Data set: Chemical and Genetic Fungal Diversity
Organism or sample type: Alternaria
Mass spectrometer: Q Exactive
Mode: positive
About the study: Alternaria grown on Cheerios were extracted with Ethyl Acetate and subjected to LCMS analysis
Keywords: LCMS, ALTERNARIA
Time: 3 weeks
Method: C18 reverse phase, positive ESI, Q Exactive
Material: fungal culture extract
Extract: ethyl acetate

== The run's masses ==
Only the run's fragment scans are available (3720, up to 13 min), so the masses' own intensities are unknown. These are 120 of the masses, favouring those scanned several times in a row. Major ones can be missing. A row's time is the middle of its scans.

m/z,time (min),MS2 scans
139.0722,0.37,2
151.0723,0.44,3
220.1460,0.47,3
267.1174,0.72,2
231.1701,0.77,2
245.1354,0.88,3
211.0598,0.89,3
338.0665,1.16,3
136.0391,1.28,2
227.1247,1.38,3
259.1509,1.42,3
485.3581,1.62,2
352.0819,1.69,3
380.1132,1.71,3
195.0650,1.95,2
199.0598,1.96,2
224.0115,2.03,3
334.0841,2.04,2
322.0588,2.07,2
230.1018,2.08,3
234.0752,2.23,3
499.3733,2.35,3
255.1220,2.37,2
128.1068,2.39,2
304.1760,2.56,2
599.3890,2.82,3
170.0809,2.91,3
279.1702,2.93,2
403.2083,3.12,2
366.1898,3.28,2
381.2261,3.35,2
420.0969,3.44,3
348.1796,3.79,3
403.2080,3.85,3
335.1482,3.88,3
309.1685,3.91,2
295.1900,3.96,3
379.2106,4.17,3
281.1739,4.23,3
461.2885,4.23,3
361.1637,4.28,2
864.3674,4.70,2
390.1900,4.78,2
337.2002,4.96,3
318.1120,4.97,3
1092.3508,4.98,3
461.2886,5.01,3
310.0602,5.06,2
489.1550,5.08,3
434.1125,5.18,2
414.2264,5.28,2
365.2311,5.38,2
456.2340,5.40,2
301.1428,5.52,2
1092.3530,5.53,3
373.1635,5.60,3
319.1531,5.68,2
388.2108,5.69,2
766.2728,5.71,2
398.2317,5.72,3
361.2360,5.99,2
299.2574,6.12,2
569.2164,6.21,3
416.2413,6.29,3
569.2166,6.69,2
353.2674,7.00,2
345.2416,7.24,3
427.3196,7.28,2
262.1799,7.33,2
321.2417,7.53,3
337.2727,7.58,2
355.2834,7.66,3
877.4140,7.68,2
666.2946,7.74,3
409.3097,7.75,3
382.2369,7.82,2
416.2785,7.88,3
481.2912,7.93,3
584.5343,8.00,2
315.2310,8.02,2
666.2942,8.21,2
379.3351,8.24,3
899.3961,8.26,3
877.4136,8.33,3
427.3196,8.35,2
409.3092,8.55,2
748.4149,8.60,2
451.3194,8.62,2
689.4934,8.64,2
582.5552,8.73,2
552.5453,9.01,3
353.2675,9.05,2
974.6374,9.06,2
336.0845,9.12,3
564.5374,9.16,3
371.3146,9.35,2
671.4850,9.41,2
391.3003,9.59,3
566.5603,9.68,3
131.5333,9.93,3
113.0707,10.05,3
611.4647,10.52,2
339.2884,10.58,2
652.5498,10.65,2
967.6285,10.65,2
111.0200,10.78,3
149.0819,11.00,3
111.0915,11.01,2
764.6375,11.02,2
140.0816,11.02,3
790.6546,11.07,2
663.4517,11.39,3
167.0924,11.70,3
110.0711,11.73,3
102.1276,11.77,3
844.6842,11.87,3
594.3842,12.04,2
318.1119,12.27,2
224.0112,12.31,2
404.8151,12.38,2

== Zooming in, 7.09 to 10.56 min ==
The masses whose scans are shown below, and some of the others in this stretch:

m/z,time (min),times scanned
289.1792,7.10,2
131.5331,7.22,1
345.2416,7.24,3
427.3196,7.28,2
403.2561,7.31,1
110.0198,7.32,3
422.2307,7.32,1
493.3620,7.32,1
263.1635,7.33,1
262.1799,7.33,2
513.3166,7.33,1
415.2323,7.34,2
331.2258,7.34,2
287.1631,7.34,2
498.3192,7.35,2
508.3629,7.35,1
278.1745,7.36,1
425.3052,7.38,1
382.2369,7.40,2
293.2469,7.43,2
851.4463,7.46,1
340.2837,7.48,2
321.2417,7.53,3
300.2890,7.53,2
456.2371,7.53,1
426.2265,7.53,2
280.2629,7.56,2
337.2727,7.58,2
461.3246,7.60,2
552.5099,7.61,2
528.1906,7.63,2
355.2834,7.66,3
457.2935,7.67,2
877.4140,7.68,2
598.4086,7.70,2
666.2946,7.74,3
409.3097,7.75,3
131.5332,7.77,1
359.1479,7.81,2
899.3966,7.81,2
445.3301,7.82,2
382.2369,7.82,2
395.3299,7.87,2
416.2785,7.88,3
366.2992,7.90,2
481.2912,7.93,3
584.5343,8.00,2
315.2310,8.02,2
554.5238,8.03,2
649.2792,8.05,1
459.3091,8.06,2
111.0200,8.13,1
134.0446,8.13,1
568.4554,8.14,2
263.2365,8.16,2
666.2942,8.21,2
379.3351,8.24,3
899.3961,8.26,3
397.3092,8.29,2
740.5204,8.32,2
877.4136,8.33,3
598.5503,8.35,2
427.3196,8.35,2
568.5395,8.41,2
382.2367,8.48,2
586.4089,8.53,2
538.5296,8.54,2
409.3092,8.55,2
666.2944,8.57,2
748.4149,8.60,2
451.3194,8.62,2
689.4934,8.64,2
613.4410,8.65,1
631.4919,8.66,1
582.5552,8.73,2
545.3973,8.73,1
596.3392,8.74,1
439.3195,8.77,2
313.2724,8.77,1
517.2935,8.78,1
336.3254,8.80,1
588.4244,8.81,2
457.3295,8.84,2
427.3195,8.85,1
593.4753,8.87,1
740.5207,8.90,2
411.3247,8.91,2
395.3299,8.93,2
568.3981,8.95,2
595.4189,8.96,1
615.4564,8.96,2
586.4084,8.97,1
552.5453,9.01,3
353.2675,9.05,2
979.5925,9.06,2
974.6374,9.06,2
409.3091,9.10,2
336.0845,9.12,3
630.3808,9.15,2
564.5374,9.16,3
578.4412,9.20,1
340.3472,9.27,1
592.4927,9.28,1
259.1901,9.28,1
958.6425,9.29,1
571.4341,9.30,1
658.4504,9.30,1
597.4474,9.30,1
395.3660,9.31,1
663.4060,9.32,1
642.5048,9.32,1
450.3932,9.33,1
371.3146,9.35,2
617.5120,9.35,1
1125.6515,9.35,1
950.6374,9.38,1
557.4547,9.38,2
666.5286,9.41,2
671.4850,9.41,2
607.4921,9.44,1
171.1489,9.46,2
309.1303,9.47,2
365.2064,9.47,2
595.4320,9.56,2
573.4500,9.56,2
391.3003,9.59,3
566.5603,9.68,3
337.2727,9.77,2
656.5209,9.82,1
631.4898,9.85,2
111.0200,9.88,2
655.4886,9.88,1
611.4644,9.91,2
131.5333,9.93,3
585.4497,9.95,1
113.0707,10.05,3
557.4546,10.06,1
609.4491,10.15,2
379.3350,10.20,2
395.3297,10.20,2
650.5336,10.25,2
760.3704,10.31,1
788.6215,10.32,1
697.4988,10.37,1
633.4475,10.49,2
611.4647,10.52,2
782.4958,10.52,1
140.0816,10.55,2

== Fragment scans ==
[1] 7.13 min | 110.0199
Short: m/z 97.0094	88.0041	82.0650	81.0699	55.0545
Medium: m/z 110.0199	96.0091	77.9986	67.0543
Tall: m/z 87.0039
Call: Reads as inorganic or metal-containing ion. A better scan would help confirm this. Estimated probability 0.89.

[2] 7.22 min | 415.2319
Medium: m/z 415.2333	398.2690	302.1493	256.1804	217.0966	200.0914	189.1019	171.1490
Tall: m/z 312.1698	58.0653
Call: C22H30N4O4, [M+H]+: Tentoxin or an isomer (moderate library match). CC(C)CC1NC(=O)C(C)N(C)C(=O)CNC(=O)C(=Cc2ccccc2)N(C)C1=O. Class: Carboxylic acids and derivatives.
Assigned peaks: 58.0653 C3H8N+; 171.1490 C9H19N2O+; 189.1019 C11H13N2O+; 217.0966 C12H13N2O2+ (loss of C10H18N2O2); 256.1804 C16H22N3+ (loss of C6H9NO4); 302.1493 C16H20N3O3+ (loss of C6H11NO); 312.1698 C18H22N3O2+ (loss of C4H9NO2); 415.2333 C22H31N4O4+ (precursor)

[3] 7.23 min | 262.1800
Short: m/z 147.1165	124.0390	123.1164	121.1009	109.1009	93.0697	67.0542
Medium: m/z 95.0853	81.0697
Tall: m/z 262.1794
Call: The ion is C16H24NO2+. Estimated probability 0.99.
Assigned peaks: 67.0542 C5H7+ (loss of C11H17NO2); 81.0697 C6H9+ (loss of C10H15NO2); 93.0697 C7H9+ (loss of C9H15NO2); 95.0853 C7H11+ (loss of C9H13NO2); 109.1009 C8H13+ (loss of C8H11NO2); 121.1009 C9H13+ (loss of C7H11NO2); 123.1164 C9H15+ (loss of C7H9NO2); 124.0390 C6H6NO2+ (loss of C10H18); 147.1165 C11H15+ (loss of C5H9NO2); 262.1794 C16H24NO2+ (precursor)

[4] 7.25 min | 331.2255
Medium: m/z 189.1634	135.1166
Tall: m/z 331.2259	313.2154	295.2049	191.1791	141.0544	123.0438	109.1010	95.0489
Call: The ion is C21H31O3+. Estimated probability 1.00. Class: Prenol lipids.
Assigned peaks: 95.0489 C6H7O+; 109.1010 C8H13+; 123.0438 C7H7O2+; 135.1166 C10H15+ (loss of C11H16O3); 141.0544 C7H9O3+ (loss of C14H22); 189.1634 C14H21+ (loss of C7H10O3); 191.1791 C14H23+ (loss of C7H8O3); 295.2049 C21H27O+ (loss of 2 H2O); 313.2154 C21H29O2+ (loss of H2O); 331.2259 C21H31O3+ (precursor)

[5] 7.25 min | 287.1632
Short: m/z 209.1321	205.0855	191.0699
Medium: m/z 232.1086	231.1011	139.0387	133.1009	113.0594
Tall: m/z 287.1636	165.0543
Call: The ion is C18H23O3+. Estimated probability 0.99.
Assigned peaks: 113.0594 C6H9O2+ (loss of C12H14O); 133.1009 C10H13+ (loss of C8H10O3); 139.0387 C7H7O3+ (loss of C11H16); 165.0543 C9H9O3+ (loss of C9H14); 191.0699 C11H11O3+ (loss of C7H12); 205.0855 C12H13O3+ (loss of C6H10); 209.1321 C16H17+ (loss of C2H6O3); 231.1011 C14H15O3+ (loss of C4H8); 232.1086 C14H16O3+•; 287.1636 C18H23O3+ (precursor)

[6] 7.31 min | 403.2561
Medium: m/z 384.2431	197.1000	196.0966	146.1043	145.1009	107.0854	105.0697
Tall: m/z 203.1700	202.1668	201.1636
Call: Small ions: 145.1009 C11H13+, 107.0854 C8H11+, 105.0697 C8H9+. No formula scored well. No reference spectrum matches.

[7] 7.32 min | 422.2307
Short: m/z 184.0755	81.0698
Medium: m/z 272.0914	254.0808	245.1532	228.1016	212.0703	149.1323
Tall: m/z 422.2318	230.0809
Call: Ion formula probably C24H33NNaO4+. A better scan would help confirm this. Estimated probability 0.71.
Structure candidates for C24H33NO4 [M+Na]+, most likely first: 0.18 Altersetin, CC=CC=CC1C=CC2CC(C)CCC2C1(C)C(O)=C1C(=O)NC(C(C)O)C1=O; 0.09 CC=CC=CC1C=CC2CC(C)CCC2C1(C)C(O)=C1C(=O)C(CO)N(C)C1=O; 0.73 other
Assigned peaks: 81.0698 C6H9+; 149.1323 C11H17+; 184.0755 C12H10NO+; 212.0703 C13H10NO2+; 228.1016 C14H14NO2+ (loss of C10H19NaO2); 230.0809 C13H12NO3+ (loss of C11H21NaO); 245.1532 C16H21O2+ (loss of C8H12NNaO2); 254.0808 C15H12NO3+; 272.0914 C15H14NO4+ (loss of C9H19Na); 422.2318 C24H33NNaO4+ (precursor)

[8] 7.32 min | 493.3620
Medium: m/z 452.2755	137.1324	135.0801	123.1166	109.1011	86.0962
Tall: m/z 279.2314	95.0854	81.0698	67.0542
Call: Formula candidates: C28H49N2O5+, score 0.76. Assuming C28H49N2O5+: peaks explained: 279.2314 C18H31O2+, 137.1324 C10H17+, 135.0801 C9H11O+, 123.1166 C9H15+, 109.1011 C8H13+, 95.0854 C7H11+, 86.0962 C5H12N+, 81.0698 C6H9+, 67.0542 C5H7+. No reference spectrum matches.

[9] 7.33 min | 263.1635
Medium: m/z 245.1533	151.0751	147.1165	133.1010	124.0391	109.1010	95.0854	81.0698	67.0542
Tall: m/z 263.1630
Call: The ion is C16H23O3+. Estimated probability 1.00.
Structure candidates for C16H24O4 [M+H-H2O]+, most likely first: 0.28 CC1CCCC=CC2CC(O)CC2C(O)C=CC(=O)O1; 0.72 other
Assigned peaks: 67.0542 C5H7+ (loss of C11H16O3); 81.0698 C6H9+ (loss of C10H14O3); 95.0854 C7H11+ (loss of C9H12O3); 109.1010 C8H13+ (loss of C8H10O3); 133.1010 C10H13+ (loss of C6H10O3); 147.1165 C11H15+ (loss of C5H8O3); 151.0751 C9H11O2+ (loss of C7H12O); 245.1533 C16H21O2+ (loss of H2O); 263.1630 C16H23O3+ (precursor)

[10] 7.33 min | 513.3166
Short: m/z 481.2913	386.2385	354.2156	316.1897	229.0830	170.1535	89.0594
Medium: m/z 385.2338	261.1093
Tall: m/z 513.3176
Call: Ion formula probably C29H46NaO6+. Estimated probability 0.51.
Assigned peaks: 229.0830 C12H14NaO3+; 261.1093 C13H18NaO4+; 354.2156 C21H31NaO3+•; 385.2338 C22H34NaO4+ (loss of C7H12O2); 481.2913 C28H42NaO5+ (loss of CH4O); 513.3176 C29H46NaO6+ (precursor)

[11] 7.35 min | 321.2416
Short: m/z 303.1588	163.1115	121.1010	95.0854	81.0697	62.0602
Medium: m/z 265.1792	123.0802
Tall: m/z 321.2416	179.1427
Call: A weak lead: FA 20:4;O, C20H32O3, [M+H]+. Estimated probability 0.51.
Assigned peaks: 81.0697 C6H9+; 95.0854 C7H11+; 121.1010 C9H13+; 123.0802 C8H11O+ (loss of C12H22O2); 163.1115 C11H15O+ (loss of C9H18O2); 179.1427 C12H19O+ (loss of C8H14O2); 265.1792 C16H25O3+ (loss of C4H8); 321.2416 C20H33O3+ (precursor)

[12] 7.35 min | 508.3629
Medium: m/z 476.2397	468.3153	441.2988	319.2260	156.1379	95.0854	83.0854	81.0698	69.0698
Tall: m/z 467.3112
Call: Ion formula probably C29H50NO6+. Another ion of the same compound would help confirm this. Estimated probability 0.61.
Assigned peaks: 69.0698 C5H9+; 81.0698 C6H9+; 83.0854 C6H11+; 95.0854 C7H11+; 156.1379 C9H18NO+; 319.2260 C20H31O3+ (loss of C9H19NO3); 441.2988 C28H41O4+

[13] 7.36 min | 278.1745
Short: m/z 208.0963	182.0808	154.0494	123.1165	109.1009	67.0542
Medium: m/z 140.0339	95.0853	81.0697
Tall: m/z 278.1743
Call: C16H24NO3+; most likely C16H23NO3 as [M+H]+. No structure assigned. Estimated probability 0.98.
Structure candidates for C16H23NO3 [M+H]+, most likely first: 0.18 Cordypyridone B, C=CC1(C)CC(C)CC(C)C1c1c(O)ccn(O)c1=O; 0.08 CC1CC(C)C2c3c(ccn(O)c3=O)OC(C)C2(C)C1; 0.04 Asperpyridone A, COn1ccc2c(c1=O)C1C(C)CC(C)CC1C(C)O2; 0.04 Hypocrellutin A, CC1CC(C)C2c3c(ccn(O)c3=O)OC(C)(C1)C2C; 0.03 Methyl pyridoxatin, C=CC1CC(C)CC(C)C1c1c(O)ccn(OC)c1=O; 0.63 other
Assigned peaks: 67.0542 C5H7+; 81.0697 C6H9+ (loss of C10H15NO3); 95.0853 C7H11+ (loss of C9H13NO3); 109.1009 C8H13+ (loss of C8H11NO3); 123.1165 C9H15+ (loss of C7H9NO3); 140.0339 C6H6NO3+ (loss of C10H18); 154.0494 C7H8NO3+ (loss of C9H16); 182.0808 C9H12NO3+ (loss of C7H12); 208.0963 C11H14NO3+ (loss of C5H10); 278.1743 C16H24NO3+ (precursor)

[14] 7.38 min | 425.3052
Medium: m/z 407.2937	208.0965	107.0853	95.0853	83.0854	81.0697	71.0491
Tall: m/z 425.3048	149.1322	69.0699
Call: The ion is C28H41O3+. Estimated probability 0.93.
Assigned peaks: 69.0699 C5H9+; 71.0491 C4H7O+; 81.0697 C6H9+; 83.0854 C6H11+; 95.0853 C7H11+; 107.0853 C8H11+; 149.1322 C11H17+; 407.2937 C28H39O2+ (loss of H2O); 425.3048 C28H41O3+ (precursor)

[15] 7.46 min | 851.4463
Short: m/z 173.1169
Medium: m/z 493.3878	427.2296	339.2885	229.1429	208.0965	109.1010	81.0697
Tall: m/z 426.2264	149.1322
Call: The ion at 426.2264 would be the monomer if this is a proton-bound dimer. Small ions: 173.1169 C9H17O3+, 149.1322 C11H17+, 109.1010 C8H13+, 81.0697 C6H9+. No formula scored well. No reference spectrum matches.

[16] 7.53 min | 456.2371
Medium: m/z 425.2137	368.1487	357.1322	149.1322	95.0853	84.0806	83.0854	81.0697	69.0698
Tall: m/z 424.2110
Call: Mass differences fit CH4O to 424.2110. Formula candidates: C26H34NO6+, score 0.74. Assuming C26H34NO6+: fragment formulas: 424.2110 C25H30NO5+, 368.1487 C21H22NO5+, 357.1322 C20H21O6+, 149.1322 C11H17+, 95.0853 C7H11+, 84.0806 C5H10N+, 83.0854 C6H11+, 81.0697 C6H9+, 69.0698 C5H9+. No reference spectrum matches.

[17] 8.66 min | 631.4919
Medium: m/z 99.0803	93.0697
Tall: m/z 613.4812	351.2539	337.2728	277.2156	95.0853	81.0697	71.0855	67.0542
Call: The ion is C39H67O6+. Estimated probability 0.97. Class: Glycerolipids.
Assigned peaks: 67.0542 C5H7+; 71.0855 C5H11+; 81.0697 C6H9+; 93.0697 C7H9+; 95.0853 C7H11+; 99.0803 C6H11O+; 277.2156 C18H29O2+; 337.2728 C21H37O3+; 613.4812 C39H65O5+ (loss of H2O)

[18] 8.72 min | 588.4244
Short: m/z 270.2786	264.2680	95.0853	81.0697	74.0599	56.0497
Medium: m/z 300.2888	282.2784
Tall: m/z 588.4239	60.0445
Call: Ion formula probably C35H58NO6+. Estimated probability 0.81.
Assigned peaks: 56.0497 C3H6N+; 60.0445 C2H6NO+; 282.2784 C18H36NO+; 300.2888 C18H38NO2+; 588.4239 C35H58NO6+ (precursor)

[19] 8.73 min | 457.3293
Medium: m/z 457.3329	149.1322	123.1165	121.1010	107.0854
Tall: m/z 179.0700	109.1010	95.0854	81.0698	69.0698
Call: Level 3: related to the [M+H]+ ion of Ergosterol peroxide, CC(C)C(C)C=CC(C)C1CCC2C1(C)CCC1C23C=CC2(CC(O)CCC12C)OO3, with +CO (+27.9949 Da). So [M+H]+ of C29H44O4. The link is tentative.
Assigned peaks: 69.0698 C5H9+; 81.0698 C6H9+; 95.0854 C7H11+; 107.0854 C8H11+; 109.1010 C8H13+; 121.1010 C9H13+; 123.1165 C9H15+; 149.1322 C11H17+; 457.3329 C29H45O4+ (precursor)

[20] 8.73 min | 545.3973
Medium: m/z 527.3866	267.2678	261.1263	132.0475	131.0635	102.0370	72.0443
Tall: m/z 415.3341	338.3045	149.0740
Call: C29H57N2O5S+; most likely C29H56N2O5S as [M+H]+. No structure assigned. Estimated probability 0.96. Class: Fatty Acyls.
Structure candidates for C29H56N2O5S [M+H]+, most likely first: 0.21 CCCCCCCCCCCCCCCCCC(=O)SCCNC(=O)CCNC(=O)C(O)C(C)(C)CO (in silico); 0.79 other
Assigned peaks: 72.0443 C3H6NO+; 102.0370 C4H8NS+; 131.0635 C5H11N2S+; 132.0475 C5H10NOS+; 149.0740 C5H13N2OS+; 267.2678 C18H35O+; 338.3045 C21H40NO2+; 415.3341 C23H47N2O2S+ (loss of C6H10O3); 527.3866 C29H55N2O4S+ (loss of H2O)

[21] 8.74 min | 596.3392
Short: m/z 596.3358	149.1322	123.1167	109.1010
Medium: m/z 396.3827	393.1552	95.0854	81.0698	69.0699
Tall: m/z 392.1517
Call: Small ions: 149.1322 C11H17+, 123.1167 C9H15+, 109.1010 C8H13+, 95.0854 C7H11+, 81.0698 C6H9+, 69.0699 C5H9+. Formula candidates: C35H50NO5S+, score 0.11. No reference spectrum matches.

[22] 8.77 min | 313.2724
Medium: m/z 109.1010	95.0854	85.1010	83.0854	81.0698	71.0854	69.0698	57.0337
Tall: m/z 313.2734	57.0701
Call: The ion is C19H37O3+. Estimated probability 1.00. Class: Glycerolipids. Possibly formed in the source.
Assigned peaks: 57.0337 C3H5O+; 57.0701 C4H9+; 69.0698 C5H9+; 71.0854 C5H11+; 81.0698 C6H9+; 83.0854 C6H11+; 85.1010 C6H13+; 95.0854 C7H11+; 109.1010 C8H13+; 313.2734 C19H37O3+ (precursor)

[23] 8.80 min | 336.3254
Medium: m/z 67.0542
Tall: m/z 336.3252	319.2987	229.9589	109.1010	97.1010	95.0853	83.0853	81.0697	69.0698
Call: C22H42NO+; most likely C22H41NO as [M+H]+. No structure assigned. Estimated probability 0.91.
Assigned peaks: 67.0542 C5H7+; 69.0698 C5H9+; 81.0697 C6H9+; 83.0853 C6H11+; 95.0853 C7H11+; 97.1010 C7H13+; 109.1010 C8H13+; 319.2987 C22H39O+ (loss of NH3); 336.3252 C22H42NO+ (precursor)

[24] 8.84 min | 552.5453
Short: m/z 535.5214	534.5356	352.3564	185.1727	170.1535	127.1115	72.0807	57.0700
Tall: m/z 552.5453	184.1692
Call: C34H70N3O2+; most likely C34H69N3O2 as [M+H]+. No structure assigned. Estimated probability 0.97. Class: Fatty Acyls.
Assigned peaks: 127.1115 C8H15O+; 170.1535 C10H20NO+; 184.1692 C11H22NO+; 352.3564 C23H46NO+; 552.5453 C34H70N3O2+ (precursor)

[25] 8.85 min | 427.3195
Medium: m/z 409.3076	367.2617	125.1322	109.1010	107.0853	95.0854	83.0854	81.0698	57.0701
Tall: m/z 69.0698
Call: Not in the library, but it fragments like Ergosterol peroxide (CC(C)C(C)C=CC(C)C1CCC2C1(C)CCC1C23C=CC2(CC(O)CCC12C)OO3) offset by -2.0157 = -H2. Likely C28H42O3, observed as [M+H]+. Treat the relationship as a lead only.
Assigned peaks: 57.0701 C4H9+; 69.0698 C5H9+; 81.0698 C6H9+; 83.0854 C6H11+; 95.0854 C7H11+; 107.0853 C8H11+; 109.1010 C8H13+

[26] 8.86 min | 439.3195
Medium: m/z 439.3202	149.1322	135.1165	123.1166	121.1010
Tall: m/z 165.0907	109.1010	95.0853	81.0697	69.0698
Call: Elutes with scan 19, and the two masses fit one molecule, C29H44O4, as [M+H]+ there and [M+H-H2O]+ here. That would make the ion C29H43O3+.
Structure candidates, most likely first: 0.18 CC(C)=CCCC(C)=CCCC(C)=CCCC(C)(O)CCC12OC1(C)C(=O)C(C)=C(C)C2=O as [M+H-H2O]+; 0.07 CC(C)=CCCC(C)=CCCC(C)=CCCC(C)(O)CCC1=C(C)C(=O)C2(C)OC2(C)C1=O as [M+H-H2O]+; 0.07 CC(C)=CCCC(C)=CCCC(C)=CCCC1(C)CCc2c(C=O)c(O)c(C)c(C)c2O1 as [M+H]+; 0.68 other
Assigned peaks: 69.0698 C5H9+; 81.0697 C6H9+; 95.0853 C7H11+; 109.1010 C8H13+; 121.1010 C9H13+; 123.1166 C9H15+; 135.1165 C10H15+; 149.1322 C11H17+; 165.0907 C10H13O2+; 439.3202 C29H43O3+ (precursor)

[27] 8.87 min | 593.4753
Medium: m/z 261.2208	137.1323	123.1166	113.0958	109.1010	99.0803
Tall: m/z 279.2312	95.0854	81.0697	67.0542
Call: The ion is C36H65O6+. Estimated probability 0.99.
Assigned peaks: 67.0542 C5H7+; 81.0697 C6H9+; 95.0854 C7H11+; 99.0803 C6H11O+; 109.1010 C8H13+; 113.0958 C7H13O+; 123.1166 C9H15+; 137.1323 C10H17+; 261.2208 C18H29O+; 279.2312 C18H31O2+

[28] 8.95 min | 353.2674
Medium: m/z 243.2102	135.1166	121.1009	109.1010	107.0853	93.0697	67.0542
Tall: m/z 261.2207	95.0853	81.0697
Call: The ion is C21H37O4+. Estimated probability 1.00. Class: Fatty Acyls.
Assigned peaks: 67.0542 C5H7+; 81.0697 C6H9+; 93.0697 C7H9+; 95.0853 C7H11+; 107.0853 C8H11+; 109.1010 C8H13+; 121.1009 C9H13+; 135.1166 C10H15+; 243.2102 C18H27+; 261.2207 C18H29O+ (loss of C3H8O3)

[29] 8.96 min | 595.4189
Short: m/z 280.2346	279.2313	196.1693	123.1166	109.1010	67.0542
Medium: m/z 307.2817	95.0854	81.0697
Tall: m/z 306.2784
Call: Small ions: 109.1010 C8H13+, 95.0854 C7H11+, 81.0697 C6H9+, 67.0542 C5H7+. No formula scored well. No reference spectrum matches.

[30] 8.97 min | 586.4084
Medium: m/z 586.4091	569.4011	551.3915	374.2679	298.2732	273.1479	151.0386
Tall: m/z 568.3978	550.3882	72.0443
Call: The ion is C35H56NO6+. Estimated probability 0.95.
Assigned peaks: 72.0443 C3H6NO+; 151.0386 C8H7O3+; 273.1479 C17H21O3+; 298.2732 C18H36NO2+; 374.2679 C23H36NO3+; 550.3882 C35H52NO4+ (loss of 2 H2O); 568.3978 C35H54NO5+ (loss of H2O); 586.4091 C35H56NO6+ (precursor)

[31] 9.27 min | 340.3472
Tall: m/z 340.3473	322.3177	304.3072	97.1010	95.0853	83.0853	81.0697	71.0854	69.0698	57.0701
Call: Small ions: 97.1010 C7H13+, 95.0853 C7H11+, 83.0853 C6H11+, 81.0697 C6H9+, 71.0854 C5H11+, 69.0698 C5H9+, 57.0701 C4H9+. No formula scored well. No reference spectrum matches.

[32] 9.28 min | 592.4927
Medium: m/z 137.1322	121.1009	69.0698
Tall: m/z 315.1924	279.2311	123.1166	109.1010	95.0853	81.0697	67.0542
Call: C36H66NO5+; most likely C36H62O5 as [M+NH4]+. No structure assigned. Estimated probability 0.88.
Assigned peaks: 67.0542 C5H7+; 69.0698 C5H9+; 81.0697 C6H9+; 95.0853 C7H11+; 109.1010 C8H13+; 121.1009 C9H13+; 123.1166 C9H15+; 137.1322 C10H17+; 279.2311 C18H31O2+

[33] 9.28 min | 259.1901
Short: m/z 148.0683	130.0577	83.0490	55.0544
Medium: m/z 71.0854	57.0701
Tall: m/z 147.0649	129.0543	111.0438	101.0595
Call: Likely Mono(2-ethylhexyl) adipate, CCCCC(CC)COC(=O)CCCCC(=O)O or a close isomer (C14H26O4, [M+H]+). Estimated probability 0.83. Class: Fatty Acyls.
Structure candidates for C14H26O4 [M+H]+, most likely first: 0.40 Mono(2-ethylhexyl) adipate, CCCCC(CC)COC(=O)CCCCC(=O)O; 0.04 Diisobutyl adipate, CC(C)COC(=O)CCCCC(=O)OCC(C)C; 0.56 other
Assigned peaks: 55.0544 C4H7+; 57.0701 C4H9+; 71.0854 C5H11+ (loss of C9H16O4); 83.0490 C5H7O+ (loss of C9H20O3); 101.0595 C5H9O2+ (loss of C9H18O2); 111.0438 C6H7O2+; 129.0543 C6H9O3+ (loss of C8H18O); 147.0649 C6H11O4+ (loss of C8H16)

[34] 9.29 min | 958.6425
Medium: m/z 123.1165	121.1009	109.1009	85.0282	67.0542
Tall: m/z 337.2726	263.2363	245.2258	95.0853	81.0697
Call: Small ions: 123.1165 C9H15+, 121.1009 C9H13+, 109.1009 C8H13+, 95.0853 C7H11+, 85.0282 C4H5O2+, 81.0697 C6H9+, 67.0542 C5H7+. No formula scored well. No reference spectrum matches.

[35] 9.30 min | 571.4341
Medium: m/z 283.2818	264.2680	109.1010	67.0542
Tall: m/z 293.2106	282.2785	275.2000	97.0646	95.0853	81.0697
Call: Small ions: 109.1010 C8H13+, 97.0646 C6H9O+, 95.0853 C7H11+, 81.0697 C6H9+, 67.0542 C5H7+. No formula scored well. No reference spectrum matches.

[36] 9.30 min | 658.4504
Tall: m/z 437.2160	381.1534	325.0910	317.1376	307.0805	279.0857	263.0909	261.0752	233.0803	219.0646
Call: Ion formula probably C35H64NO10+. Estimated probability 0.67.
Assigned peaks: 219.0646 C12H11O4+; 233.0803 C13H13O4+; 261.0752 C14H13O5+; 263.0909 C14H15O5+; 279.0857 C14H15O6+; 307.0805 C15H15O7+; 317.1376 C18H21O5+; 325.0910 C15H17O8+

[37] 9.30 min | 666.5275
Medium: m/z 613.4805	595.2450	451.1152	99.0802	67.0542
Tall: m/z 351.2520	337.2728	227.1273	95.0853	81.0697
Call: C39H72NO7+; most likely C39H71NO7 as [M+H]+. No structure assigned. A better scan would help confirm this. Estimated probability 0.71.
Assigned peaks: 67.0542 C5H7+; 81.0697 C6H9+; 95.0853 C7H11+; 99.0802 C6H11O+; 227.1273 C12H19O4+; 337.2728 C21H37O3+; 351.2520 C21H35O4+; 613.4805 C39H65O5+ (loss of 2 H2O + NH3)

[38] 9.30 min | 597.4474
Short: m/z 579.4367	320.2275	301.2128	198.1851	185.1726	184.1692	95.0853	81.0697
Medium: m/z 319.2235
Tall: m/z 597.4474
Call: Appears at about the same time as scan 32, and the two masses fit one molecule, C36H62O5, as [M+NH4]+ there and [M+Na]+ here. So this ion is probably C36H62NaO5+.
Structure candidates for C36H62O5 [M+Na]+, most likely first: 0.09 CCC=CCC=CCC(O)CCCCCCCCC(=O)OC(CC=CCC=CCC)CCCCCCCCC(=O)O; 0.07 CCCCCC1OC1CC=CCCCCCCCC(=O)OC(=O)CCCCCCCC=CCC1OC1CCCCC (in silico); 0.03 CCC=CCCC(O)CC=CCCCCCCCC(=O)OC(CC=CCCCCCCCC(=O)O)CCC=CCC; 0.81 other
Assigned peaks: 301.2128 C18H30NaO2+; 319.2235 C18H32NaO3+; 579.4367 C36H60NaO4+ (loss of H2O); 597.4474 C36H62NaO5+ (precursor)

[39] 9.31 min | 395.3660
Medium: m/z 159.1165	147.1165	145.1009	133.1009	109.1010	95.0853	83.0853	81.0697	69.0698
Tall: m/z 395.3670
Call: C29H47+; most likely C29H50O2 as [M+H-2H2O]+. No structure assigned. Estimated probability 0.86. Class: Steroids and steroid derivatives.
Assigned peaks: 69.0698 C5H9+; 81.0697 C6H9+; 83.0853 C6H11+; 95.0853 C7H11+; 109.1010 C8H13+; 133.1009 C10H13+; 145.1009 C11H13+; 147.1165 C11H15+; 159.1165 C12H15+; 395.3670 C29H47+ (precursor)

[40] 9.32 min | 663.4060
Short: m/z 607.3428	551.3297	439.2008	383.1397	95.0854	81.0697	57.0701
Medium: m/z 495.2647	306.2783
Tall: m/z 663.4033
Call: Mass differences fit C4H8 to 607.3428. Small ions: 95.0854 C7H11+, 81.0697 C6H9+, 57.0701 C4H9+. No formula scored well. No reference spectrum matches.

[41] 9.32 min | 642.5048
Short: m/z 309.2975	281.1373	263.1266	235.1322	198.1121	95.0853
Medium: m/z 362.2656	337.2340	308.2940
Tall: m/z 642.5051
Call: Ion formula probably C38H69NNaO5+. Another ion of the same compound would help confirm this. Estimated probability 0.80.
Assigned peaks: 95.0853 C7H11+; 198.1121 C10H16NO3+; 235.1322 C14H19O3+; 263.1266 C15H19O4+; 281.1373 C15H21O5+; 308.2940 C20H38NO+; 337.2340 C18H34NaO4+; 362.2656 C20H37NNaO3+; 642.5051 C38H69NNaO5+ (precursor)

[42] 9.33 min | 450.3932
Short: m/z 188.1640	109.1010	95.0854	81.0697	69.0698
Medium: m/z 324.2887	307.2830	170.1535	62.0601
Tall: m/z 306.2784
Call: C28H52NO3+; most likely C28H51NO3 as [M+H]+. No structure assigned. Estimated probability 0.80. Class: Fatty Acyls.
Structure candidates for C28H51NO3 [M+H]+, most likely first: 0.15 CCCCCC=CCC=CCCCCCCCC(=O)NCCOC(=O)CCCCCCC (in silico); 0.85 other
Assigned peaks: 62.0601 C2H8NO+; 69.0698 C5H9+; 81.0697 C6H9+; 170.1535 C10H20NO+; 188.1640 C10H22NO2+; 306.2784 C20H36NO+ (loss of C8H16O2); 324.2887 C20H38NO2+ (loss of C8H14O)

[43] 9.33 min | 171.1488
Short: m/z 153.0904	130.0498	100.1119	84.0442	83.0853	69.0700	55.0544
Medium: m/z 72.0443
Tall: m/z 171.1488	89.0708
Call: Tentatively 3-Cyclohexyl-1,1-dimethylurea, CN(C)C(=O)NC1CCCCC1 (C9H18N2O, [M+H]+). Estimated probability 0.64.
Structure candidates for C9H18N2O [M+H]+, most likely first: 0.64 3-Cyclohexyl-1,1-dimethylurea, CN(C)C(=O)NC1CCCCC1; 0.36 other
Assigned peaks: 55.0544 C4H7+ (loss of C5H12N2O); 72.0443 C3H6NO+ (loss of C6H13N); 83.0853 C6H11+ (loss of C3H8N2O); 84.0442 C4H6NO+ (loss of C5H13N); 89.0708 C3H9N2O+ (loss of C6H10); 100.1119 C6H14N+ (loss of C3H5NO); 171.1488 C9H19N2O+ (precursor)

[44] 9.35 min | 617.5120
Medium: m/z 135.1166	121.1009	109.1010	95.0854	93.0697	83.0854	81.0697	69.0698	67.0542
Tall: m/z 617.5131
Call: Ion formula probably C39H69O5+. Estimated probability 0.70.
Assigned peaks: 67.0542 C5H7+; 69.0698 C5H9+; 81.0697 C6H9+; 83.0854 C6H11+; 93.0697 C7H9+; 95.0854 C7H11+; 109.1010 C8H13+; 121.1009 C9H13+; 135.1166 C10H15+; 617.5131 C39H69O5+ (precursor)

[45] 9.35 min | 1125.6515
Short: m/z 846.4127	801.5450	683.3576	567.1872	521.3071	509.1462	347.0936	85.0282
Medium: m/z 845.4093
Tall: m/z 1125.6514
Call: Small ions: 85.0282 C4H5O2+. No formula scored well. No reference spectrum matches.

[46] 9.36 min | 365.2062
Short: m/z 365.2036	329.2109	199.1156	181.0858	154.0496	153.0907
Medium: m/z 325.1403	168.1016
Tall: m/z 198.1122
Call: Formula candidates: C19H29N2O5+, score 0.25. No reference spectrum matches.

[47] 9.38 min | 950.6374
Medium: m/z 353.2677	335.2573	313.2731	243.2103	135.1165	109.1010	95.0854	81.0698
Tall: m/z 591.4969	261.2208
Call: Small ions: 135.1165 C10H15+, 109.1010 C8H13+, 95.0854 C7H11+, 81.0698 C6H9+. No formula scored well. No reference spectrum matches.

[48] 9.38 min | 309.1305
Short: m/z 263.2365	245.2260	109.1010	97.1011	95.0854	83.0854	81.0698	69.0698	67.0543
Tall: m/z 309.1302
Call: C14H22NaO6+; most likely C14H22O6 as [M+Na]+. No structure assigned. Estimated probability 0.73.
Assigned peaks: 67.0543 C5H7+; 69.0698 C5H9+; 81.0698 C6H9+; 83.0854 C6H11+; 95.0854 C7H11+; 97.1011 C7H13+; 109.1010 C8H13+; 309.1302 C14H22NaO6+ (precursor)

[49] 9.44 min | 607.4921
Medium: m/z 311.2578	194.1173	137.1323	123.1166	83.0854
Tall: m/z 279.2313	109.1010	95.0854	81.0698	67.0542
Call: Ion formula probably C37H67O6+.
Assigned peaks: 67.0542 C5H7+; 81.0698 C6H9+; 83.0854 C6H11+; 95.0854 C7H11+; 109.1010 C8H13+; 123.1166 C9H15+; 137.1323 C10H17+; 279.2313 C18H31O2+; 311.2578 C19H35O3+

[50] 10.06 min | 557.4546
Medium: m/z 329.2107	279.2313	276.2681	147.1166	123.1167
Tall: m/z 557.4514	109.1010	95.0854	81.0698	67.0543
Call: Formula candidates: C36H61O4+, score 0.87. Assuming C36H61O4+: peaks explained: 329.2107 C21H29O3+, 279.2313 C18H31O2+, 147.1166 C11H15+, 123.1167 C9H15+, 109.1010 C8H13+, 95.0854 C7H11+, 81.0698 C6H9+, 67.0543 C5H7+. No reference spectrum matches.

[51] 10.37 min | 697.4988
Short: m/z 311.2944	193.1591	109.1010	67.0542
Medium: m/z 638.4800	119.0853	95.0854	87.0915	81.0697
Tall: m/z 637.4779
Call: Mass differences fit C2H4O2 to 637.4779. Formula candidates: C38H69N2O9+, score 0.69. Assuming C38H69N2O9+: assigned product ions: 637.4779 C36H65N2O7+, 311.2944 C20H39O2+, 193.1591 C13H21O+, 119.0853 C9H11+, 109.1010 C8H13+, 95.0854 C7H11+, 87.0915 C4H11N2+, 81.0697 C6H9+, 67.0542 C5H7+. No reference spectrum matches.

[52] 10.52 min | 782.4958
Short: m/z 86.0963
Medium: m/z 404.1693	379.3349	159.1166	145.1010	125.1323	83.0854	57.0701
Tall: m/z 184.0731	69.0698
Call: Small ions: 159.1166 C12H15+, 145.1010 C11H13+, 125.1323 C9H17+, 86.0963 C5H12N+, 83.0854 C6H11+, 69.0698 C5H9+, 57.0701 C4H9+. No formula scored well. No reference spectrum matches.

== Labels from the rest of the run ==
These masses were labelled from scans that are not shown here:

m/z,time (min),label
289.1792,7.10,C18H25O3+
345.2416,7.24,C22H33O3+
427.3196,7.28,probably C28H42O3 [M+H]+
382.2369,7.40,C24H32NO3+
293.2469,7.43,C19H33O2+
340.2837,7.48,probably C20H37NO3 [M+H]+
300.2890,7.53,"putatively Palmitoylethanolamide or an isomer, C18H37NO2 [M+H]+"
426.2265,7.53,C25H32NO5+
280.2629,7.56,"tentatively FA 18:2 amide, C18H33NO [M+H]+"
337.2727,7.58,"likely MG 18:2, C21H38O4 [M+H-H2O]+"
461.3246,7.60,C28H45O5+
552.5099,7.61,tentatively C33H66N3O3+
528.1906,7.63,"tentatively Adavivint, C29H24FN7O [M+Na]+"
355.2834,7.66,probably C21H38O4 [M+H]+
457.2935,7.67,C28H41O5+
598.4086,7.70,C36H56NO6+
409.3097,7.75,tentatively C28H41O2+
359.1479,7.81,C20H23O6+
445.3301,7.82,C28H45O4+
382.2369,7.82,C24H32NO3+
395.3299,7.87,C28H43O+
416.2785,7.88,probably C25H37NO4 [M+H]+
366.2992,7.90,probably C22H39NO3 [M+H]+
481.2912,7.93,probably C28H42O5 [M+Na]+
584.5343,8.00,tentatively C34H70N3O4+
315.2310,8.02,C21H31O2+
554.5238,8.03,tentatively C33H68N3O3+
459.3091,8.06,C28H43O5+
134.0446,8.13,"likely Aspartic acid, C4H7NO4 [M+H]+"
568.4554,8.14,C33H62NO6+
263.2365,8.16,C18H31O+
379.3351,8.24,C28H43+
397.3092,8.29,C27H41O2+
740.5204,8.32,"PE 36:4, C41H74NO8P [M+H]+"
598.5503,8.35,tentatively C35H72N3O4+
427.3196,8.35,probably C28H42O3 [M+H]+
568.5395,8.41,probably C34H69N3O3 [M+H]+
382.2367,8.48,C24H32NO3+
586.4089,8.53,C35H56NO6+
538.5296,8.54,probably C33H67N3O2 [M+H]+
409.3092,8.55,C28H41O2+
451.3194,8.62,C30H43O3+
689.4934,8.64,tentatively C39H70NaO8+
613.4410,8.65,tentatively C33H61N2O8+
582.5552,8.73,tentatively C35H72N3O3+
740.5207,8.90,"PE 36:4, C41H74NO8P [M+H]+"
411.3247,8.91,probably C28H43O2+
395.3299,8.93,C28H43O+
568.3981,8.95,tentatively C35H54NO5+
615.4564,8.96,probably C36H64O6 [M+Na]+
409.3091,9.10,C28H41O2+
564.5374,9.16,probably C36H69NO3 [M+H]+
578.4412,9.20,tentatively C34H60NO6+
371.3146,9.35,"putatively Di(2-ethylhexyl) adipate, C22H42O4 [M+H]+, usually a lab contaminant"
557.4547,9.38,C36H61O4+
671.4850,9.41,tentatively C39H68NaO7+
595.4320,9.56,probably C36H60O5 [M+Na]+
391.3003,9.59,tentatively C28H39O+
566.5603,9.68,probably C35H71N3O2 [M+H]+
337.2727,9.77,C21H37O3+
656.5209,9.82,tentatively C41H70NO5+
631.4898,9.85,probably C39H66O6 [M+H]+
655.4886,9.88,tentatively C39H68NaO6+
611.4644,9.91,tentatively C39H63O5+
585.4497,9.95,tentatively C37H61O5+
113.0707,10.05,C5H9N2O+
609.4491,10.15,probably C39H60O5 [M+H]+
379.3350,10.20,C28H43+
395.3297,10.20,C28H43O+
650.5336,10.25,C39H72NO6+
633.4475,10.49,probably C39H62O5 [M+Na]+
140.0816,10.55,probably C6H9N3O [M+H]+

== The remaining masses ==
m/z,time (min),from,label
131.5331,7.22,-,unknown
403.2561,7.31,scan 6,unknown
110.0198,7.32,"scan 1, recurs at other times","probably an inorganic or metal-containing ion (perhaps background, or a peak's tail)"
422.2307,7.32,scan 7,tentatively C24H33NNaO4+
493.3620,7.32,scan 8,unknown
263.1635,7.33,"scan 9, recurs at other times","C16H23O3+ (perhaps background, or a peak's tail)"
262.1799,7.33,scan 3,C16H24NO2+
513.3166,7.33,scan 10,tentatively C29H46NaO6+
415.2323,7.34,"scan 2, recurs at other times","tentatively Tentoxin or an isomer, C22H30N4O4 [M+H]+ (perhaps background, or a peak's tail)"
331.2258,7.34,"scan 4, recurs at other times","C21H31O3+ (perhaps background, or a peak's tail)"
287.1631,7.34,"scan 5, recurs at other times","C18H23O3+ (perhaps background, or a peak's tail)"
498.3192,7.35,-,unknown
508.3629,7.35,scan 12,tentatively C29H50NO6+
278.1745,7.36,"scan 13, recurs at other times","probably C16H23NO3 [M+H]+ (perhaps background, or a peak's tail)"
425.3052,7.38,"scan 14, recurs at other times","C28H41O3+ (perhaps background, or a peak's tail)"
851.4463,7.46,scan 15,unknown
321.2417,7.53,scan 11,"tentatively FA 20:4;O, C20H32O3 [M+H]+"
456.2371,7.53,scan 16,unknown
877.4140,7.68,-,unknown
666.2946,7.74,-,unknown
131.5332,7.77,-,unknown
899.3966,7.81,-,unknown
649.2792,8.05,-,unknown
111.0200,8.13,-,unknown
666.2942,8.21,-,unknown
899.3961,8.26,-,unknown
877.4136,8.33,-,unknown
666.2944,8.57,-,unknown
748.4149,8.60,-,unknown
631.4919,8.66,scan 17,C39H67O6+
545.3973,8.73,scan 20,probably C29H56N2O5S [M+H]+
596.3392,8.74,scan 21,unknown
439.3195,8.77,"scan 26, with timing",probably [M+H-H2O]+ of the molecule that gives 457.3295 (C29H44O4)
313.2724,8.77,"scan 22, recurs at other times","C19H37O3+ (perhaps background, or a peak's tail)"
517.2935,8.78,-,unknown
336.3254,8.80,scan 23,probably C22H41NO [M+H]+
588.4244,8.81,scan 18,tentatively C35H58NO6+
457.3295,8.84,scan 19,probably C29H44O4 [M+H]+
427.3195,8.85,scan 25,probably C28H42O3 [M+H]+
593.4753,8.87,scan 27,C36H65O6+
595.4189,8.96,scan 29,unknown
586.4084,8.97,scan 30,C35H56NO6+
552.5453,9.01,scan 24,probably C34H69N3O2 [M+H]+
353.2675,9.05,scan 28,C21H37O4+
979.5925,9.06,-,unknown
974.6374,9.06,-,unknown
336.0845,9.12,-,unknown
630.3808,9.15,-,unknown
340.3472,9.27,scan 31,unknown
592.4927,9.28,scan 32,probably C36H62O5 [M+NH4]+
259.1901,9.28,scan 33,"likely Mono(2-ethylhexyl) adipate or an isomer, C14H26O4 [M+H]+, usually a lab contaminant"
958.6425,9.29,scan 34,unknown
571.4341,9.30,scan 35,unknown
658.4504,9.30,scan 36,tentatively C35H64NO10+
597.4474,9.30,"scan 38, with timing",probably [M+Na]+ of the molecule that gives 592.4927 (C36H62O5)
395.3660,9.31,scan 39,probably C29H50O2 [M+H-2H2O]+
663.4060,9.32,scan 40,unknown
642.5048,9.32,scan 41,tentatively C38H69NNaO5+
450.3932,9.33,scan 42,probably C28H51NO3 [M+H]+
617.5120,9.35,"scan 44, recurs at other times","tentatively C39H69O5+ (perhaps background, or a peak's tail)"
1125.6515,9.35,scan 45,unknown
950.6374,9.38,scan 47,unknown
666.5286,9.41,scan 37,probably C39H71NO7 [M+H]+
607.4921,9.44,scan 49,tentatively C37H67O6+
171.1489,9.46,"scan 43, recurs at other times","tentatively 3-Cyclohexyl-1,1-dimethylurea, C9H18N2O [M+H]+ (perhaps background, or a peak's tail)"
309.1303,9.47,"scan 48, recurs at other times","probably C14H22O6 [M+Na]+ (perhaps background, or a peak's tail)"
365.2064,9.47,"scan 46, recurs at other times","unknown (perhaps background, or a peak's tail)"
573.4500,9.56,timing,probably [M+H]+ of the molecule that gives 595.4320 (C36H60O5)
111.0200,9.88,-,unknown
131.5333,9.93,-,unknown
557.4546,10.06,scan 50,unknown
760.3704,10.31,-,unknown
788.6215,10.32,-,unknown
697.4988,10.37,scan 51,unknown
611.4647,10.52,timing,probably [M+H]+ of the molecule that gives 633.4475 (C39H62O5)
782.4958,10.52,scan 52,unknown

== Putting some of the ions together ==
- At 8.84 min, 2 masses probably come from one molecule, C29H44O4: 457.3295 [M+H]+ and 439.3195 [M+H-H2O]+.
- At 9.28 min, 2 masses probably come from one molecule, C36H62O5: 592.4927 [M+NH4]+ and 597.4474 [M+Na]+.
- At 9.56 min, 2 masses probably come from one molecule, C36H60O5: 595.4320 [M+Na]+ and 573.4500 [M+H]+.
- At 10.49 min, 2 masses probably come from one molecule, C39H62O5: 633.4475 [M+Na]+ and 611.4647 [M+H]+.